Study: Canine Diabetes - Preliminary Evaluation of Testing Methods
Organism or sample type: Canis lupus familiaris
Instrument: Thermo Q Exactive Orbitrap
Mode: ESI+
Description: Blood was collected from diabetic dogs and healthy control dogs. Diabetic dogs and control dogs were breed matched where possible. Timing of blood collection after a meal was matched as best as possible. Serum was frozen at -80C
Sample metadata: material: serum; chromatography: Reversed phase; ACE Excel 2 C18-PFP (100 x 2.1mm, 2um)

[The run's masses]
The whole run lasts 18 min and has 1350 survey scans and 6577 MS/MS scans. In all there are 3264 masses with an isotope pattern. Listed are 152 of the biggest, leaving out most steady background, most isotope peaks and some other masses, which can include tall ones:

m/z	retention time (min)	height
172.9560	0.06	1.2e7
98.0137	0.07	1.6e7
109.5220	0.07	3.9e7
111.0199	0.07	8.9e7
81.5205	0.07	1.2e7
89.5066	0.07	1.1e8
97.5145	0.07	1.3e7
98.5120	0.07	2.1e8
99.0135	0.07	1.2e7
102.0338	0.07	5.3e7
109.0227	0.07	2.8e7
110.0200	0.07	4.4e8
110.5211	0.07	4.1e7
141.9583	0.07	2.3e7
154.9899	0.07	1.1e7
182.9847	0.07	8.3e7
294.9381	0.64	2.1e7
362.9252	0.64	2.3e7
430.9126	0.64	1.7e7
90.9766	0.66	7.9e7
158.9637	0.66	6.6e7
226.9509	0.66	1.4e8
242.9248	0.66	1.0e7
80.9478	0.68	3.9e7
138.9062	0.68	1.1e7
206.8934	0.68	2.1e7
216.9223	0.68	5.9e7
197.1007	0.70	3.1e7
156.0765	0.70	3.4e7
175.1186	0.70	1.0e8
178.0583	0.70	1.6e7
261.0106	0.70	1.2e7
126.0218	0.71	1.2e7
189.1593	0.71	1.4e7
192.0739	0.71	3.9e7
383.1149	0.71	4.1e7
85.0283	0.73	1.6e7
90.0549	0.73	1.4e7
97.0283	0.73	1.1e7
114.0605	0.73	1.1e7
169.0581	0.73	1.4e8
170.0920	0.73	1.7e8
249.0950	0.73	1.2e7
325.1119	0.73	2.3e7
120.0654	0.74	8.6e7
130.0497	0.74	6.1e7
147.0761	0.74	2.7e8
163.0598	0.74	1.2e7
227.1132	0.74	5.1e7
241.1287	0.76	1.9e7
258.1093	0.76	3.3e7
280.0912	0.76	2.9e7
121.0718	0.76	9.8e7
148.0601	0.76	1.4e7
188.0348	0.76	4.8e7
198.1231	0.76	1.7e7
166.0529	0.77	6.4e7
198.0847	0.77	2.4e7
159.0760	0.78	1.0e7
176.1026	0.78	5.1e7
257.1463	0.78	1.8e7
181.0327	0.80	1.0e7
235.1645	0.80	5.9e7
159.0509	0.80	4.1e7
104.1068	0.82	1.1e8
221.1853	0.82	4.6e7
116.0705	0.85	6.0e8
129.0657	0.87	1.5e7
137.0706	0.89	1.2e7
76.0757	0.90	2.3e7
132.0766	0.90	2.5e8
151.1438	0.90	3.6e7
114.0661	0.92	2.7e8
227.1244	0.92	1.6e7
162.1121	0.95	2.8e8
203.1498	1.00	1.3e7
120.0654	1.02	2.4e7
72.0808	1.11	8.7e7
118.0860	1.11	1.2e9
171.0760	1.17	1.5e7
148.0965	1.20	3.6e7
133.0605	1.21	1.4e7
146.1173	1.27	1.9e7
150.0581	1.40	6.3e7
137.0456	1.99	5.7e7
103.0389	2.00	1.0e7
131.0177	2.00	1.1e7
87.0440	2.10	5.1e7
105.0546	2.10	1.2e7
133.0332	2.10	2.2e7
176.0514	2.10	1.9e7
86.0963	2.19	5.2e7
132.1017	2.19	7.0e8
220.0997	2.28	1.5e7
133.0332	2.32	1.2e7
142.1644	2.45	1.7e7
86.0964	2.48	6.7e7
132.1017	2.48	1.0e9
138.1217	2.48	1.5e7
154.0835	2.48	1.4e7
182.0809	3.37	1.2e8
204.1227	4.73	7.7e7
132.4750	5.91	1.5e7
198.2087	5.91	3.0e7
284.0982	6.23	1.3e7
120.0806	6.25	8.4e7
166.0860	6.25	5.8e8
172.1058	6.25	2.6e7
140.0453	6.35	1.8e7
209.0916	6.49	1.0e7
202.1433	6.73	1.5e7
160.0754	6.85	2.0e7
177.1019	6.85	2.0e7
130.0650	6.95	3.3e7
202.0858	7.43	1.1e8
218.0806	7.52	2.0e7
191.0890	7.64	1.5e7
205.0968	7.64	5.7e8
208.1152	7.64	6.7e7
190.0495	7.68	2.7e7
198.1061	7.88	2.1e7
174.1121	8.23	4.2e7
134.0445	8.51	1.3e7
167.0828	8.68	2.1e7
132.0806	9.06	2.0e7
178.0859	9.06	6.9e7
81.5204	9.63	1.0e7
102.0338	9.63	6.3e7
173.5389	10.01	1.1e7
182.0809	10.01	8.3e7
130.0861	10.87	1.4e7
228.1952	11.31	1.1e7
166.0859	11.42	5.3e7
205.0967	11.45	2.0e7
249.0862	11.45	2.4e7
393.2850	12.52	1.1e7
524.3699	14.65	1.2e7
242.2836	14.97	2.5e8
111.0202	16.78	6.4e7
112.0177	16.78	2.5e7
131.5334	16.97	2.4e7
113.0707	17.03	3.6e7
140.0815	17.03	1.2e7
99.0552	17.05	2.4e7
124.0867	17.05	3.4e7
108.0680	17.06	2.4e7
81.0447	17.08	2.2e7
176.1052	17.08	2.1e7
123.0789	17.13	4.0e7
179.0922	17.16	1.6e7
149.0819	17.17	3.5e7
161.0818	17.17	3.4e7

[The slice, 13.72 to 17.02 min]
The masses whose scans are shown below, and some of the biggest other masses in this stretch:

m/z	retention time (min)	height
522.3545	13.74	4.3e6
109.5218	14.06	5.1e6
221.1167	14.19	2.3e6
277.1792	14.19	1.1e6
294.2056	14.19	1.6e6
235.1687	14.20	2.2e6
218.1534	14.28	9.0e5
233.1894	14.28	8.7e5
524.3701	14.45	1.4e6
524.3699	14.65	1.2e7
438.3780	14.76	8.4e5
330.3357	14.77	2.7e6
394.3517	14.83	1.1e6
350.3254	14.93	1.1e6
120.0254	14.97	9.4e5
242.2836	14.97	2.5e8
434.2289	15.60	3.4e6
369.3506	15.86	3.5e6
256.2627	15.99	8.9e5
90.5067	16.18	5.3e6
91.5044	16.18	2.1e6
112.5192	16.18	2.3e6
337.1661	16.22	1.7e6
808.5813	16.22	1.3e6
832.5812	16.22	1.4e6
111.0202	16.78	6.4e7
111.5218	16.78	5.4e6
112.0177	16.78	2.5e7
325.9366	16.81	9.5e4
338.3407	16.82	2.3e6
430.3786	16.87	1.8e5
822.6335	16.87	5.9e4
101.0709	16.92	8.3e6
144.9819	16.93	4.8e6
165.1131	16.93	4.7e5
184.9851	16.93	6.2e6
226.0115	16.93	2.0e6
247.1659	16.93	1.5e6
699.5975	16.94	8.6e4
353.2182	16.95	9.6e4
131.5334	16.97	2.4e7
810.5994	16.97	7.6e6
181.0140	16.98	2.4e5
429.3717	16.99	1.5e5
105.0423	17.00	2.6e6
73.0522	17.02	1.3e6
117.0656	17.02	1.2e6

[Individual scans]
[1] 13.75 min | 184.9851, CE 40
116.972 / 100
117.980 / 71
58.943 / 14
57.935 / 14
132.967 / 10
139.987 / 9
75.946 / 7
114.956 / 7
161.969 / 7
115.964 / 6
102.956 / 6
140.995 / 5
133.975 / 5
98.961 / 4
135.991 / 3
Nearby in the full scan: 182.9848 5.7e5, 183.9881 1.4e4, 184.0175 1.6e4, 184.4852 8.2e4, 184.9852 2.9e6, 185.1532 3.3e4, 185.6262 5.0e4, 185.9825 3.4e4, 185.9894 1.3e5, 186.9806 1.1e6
Reads as inorganic or metal-containing ion.

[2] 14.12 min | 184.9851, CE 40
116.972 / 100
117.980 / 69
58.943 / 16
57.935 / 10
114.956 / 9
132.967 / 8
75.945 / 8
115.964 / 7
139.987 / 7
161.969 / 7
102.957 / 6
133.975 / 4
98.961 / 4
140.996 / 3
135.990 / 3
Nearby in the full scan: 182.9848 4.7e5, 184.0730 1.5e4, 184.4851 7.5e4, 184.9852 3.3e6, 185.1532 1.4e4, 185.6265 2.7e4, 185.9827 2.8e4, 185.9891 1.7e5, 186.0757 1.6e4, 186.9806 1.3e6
Reads as inorganic or metal-containing ion.

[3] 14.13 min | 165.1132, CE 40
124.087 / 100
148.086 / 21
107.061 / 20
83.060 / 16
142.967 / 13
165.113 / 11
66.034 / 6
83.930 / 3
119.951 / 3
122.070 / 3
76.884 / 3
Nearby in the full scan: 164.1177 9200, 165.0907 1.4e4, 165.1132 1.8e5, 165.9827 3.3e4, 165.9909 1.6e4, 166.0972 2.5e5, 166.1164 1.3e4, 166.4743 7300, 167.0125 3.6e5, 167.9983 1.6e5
Composition C8H13N4+; not identified further. This scan alone may not settle the call.
Fragment ions:
66.034 C4H4N+
83.060 C4H7N2+
107.061 C6H7N2+
124.087 C6H10N3+
148.086 C8H10N3+
165.113 C8H13N4+ (precursor)

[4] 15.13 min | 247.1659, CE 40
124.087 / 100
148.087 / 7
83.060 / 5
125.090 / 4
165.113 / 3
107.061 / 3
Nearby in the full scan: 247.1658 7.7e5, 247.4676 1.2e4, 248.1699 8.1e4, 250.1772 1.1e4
Ion formula probably C12H19N6+.
Fragment ions:
83.060 C4H7N2+
124.087 C6H10N3+
148.087 C8H10N3+

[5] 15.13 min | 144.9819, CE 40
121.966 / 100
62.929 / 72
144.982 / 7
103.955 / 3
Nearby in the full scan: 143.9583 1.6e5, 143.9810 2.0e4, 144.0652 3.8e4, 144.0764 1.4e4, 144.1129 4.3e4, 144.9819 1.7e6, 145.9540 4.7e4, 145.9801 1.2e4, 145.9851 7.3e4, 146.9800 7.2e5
Reads as inorganic or metal-containing ion.

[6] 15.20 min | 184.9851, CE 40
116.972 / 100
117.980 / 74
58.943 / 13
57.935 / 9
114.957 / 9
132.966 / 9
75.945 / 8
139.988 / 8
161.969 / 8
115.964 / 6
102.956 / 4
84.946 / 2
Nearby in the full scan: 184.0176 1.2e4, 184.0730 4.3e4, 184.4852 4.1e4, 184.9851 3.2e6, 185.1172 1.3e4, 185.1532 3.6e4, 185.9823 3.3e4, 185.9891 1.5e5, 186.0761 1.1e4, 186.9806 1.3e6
Reads as inorganic or metal-containing ion.

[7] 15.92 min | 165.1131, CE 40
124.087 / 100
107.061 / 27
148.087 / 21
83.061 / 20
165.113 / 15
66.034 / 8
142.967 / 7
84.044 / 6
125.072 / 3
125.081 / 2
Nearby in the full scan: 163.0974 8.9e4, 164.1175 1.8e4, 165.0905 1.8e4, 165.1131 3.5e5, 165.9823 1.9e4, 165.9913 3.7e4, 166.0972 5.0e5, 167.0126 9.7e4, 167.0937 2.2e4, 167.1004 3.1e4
Composition C8H13N4+; not identified further.
Fragment ions:
66.034 C4H4N+
83.061 C4H7N2+
107.061 C6H7N2+
124.087 C6H10N3+
148.087 C8H10N3+
165.113 C8H13N4+ (precursor)

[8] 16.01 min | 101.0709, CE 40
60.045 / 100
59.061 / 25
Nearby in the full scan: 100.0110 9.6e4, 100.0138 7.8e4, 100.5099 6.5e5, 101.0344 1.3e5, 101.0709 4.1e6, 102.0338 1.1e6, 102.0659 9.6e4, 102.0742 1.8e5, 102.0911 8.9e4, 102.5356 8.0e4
Composition C4H9N2O+; not identified further.
Fragment ions:
59.061 C2H7N2+
60.045 C2H6NO+

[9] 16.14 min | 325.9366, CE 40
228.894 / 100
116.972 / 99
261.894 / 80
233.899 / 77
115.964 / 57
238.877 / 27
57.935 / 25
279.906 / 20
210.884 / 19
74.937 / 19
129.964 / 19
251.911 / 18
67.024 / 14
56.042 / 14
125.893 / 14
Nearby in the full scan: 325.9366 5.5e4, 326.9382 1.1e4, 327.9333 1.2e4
Reads as inorganic or metal-containing ion.

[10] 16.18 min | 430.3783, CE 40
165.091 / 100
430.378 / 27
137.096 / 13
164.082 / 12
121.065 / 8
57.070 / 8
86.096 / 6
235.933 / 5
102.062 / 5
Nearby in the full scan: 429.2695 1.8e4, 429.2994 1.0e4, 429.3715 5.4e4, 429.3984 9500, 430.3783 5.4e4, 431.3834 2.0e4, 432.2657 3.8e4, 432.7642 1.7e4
Formula: undetermined. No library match.

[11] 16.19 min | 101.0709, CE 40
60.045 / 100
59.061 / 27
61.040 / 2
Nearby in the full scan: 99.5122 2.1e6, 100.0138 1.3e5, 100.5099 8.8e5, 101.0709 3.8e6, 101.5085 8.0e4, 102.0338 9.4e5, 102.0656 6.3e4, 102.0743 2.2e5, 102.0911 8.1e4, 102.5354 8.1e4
Composition C4H9N2O+; not identified further.
Fragment ions:
59.061 C2H7N2+
60.045 C2H6NO+

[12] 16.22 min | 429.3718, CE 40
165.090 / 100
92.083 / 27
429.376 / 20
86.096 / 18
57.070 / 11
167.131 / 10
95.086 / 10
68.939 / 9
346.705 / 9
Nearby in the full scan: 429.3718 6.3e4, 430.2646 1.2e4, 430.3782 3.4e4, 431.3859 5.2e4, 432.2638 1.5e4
Formula: undetermined. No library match.

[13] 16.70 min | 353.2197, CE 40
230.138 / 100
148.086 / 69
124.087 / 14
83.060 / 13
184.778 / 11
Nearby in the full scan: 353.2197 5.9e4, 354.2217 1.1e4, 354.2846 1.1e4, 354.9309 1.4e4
Ion formula probably C18H25N8+.

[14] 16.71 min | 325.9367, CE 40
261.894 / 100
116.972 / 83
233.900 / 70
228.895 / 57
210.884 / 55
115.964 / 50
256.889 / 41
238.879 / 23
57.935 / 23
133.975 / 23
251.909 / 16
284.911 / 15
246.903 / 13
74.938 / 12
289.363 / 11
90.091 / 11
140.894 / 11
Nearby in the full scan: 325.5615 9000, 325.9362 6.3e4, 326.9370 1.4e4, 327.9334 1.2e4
Reads as inorganic or metal-containing ion.

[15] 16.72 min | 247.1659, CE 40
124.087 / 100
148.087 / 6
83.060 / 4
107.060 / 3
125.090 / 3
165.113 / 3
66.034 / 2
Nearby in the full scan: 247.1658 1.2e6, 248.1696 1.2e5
Ion formula probably C12H19N6+.
Fragment ions:
124.087 C6H10N3+
148.087 C8H10N3+

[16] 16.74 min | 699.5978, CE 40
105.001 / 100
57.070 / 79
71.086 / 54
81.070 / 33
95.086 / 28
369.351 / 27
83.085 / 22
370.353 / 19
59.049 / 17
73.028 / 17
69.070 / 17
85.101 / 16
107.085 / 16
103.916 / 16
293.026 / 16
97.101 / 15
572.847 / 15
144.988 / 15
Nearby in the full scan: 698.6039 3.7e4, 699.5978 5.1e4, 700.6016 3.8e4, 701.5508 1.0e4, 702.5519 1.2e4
Formula: undetermined. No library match.

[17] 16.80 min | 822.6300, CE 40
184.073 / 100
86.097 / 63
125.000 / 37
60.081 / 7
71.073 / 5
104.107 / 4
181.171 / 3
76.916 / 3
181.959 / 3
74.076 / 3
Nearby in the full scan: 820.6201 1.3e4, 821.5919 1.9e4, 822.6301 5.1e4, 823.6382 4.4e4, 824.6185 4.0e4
Formula: undetermined. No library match.

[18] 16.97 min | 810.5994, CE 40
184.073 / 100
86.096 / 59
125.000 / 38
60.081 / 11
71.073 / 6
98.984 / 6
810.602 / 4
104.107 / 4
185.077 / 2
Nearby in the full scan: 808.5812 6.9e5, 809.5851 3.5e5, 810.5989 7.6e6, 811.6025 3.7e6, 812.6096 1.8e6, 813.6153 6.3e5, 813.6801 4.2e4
Fragments are those of a phosphatidylcholine. Mass fits PC 38:4, C46H84NO8P, as [M+H]+.
Fragment ions:
60.081 C3H10N+
86.096 C5H12N+
98.984 H4O4P+
125.000 C2H6O4P+
184.073 C5H15NO4P+
810.602 C46H85NO8P+ (precursor)

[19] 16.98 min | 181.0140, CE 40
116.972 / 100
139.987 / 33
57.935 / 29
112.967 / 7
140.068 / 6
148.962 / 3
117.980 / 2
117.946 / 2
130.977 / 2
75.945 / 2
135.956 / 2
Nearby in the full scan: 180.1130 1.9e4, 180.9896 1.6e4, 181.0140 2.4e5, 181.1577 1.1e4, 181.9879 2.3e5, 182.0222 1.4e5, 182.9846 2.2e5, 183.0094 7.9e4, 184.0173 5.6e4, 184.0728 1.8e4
Reads as inorganic or metal-containing ion.

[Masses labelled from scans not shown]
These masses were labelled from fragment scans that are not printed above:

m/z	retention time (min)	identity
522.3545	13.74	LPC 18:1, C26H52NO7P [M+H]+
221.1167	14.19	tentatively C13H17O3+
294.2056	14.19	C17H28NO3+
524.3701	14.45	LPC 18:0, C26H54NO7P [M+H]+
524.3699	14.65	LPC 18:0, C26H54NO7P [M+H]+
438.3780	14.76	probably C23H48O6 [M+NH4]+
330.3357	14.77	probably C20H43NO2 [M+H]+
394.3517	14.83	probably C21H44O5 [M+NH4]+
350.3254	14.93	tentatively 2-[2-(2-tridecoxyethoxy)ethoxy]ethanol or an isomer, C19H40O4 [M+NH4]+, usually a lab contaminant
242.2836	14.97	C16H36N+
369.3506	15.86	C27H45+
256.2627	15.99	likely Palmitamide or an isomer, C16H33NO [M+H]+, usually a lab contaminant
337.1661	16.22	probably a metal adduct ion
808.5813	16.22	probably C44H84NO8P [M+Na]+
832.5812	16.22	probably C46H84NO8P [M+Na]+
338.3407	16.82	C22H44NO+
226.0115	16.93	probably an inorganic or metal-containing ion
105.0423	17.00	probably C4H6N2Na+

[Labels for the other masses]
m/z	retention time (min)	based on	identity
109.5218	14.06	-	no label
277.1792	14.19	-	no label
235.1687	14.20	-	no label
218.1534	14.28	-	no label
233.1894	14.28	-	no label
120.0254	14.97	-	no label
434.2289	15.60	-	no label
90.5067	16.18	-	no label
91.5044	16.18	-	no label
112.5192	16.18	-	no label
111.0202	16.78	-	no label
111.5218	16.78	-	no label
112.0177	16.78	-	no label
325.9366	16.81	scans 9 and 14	probably an inorganic or metal-containing ion
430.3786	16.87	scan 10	no label
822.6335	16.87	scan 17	no label
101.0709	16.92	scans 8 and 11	C4H9N2O+
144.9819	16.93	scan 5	probably an inorganic or metal-containing ion
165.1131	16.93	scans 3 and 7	probably C8H13N4+
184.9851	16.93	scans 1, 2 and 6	probably an inorganic or metal-containing ion
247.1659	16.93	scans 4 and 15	tentatively C12H19N6+
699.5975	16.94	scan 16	no label
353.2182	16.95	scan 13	tentatively C18H25N8+
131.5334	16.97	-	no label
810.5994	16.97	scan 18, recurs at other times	PC 38:4, C46H84NO8P [M+H]+ (perhaps background, or a peak's tail)
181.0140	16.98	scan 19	probably an inorganic or metal-containing ion
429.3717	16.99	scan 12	no label
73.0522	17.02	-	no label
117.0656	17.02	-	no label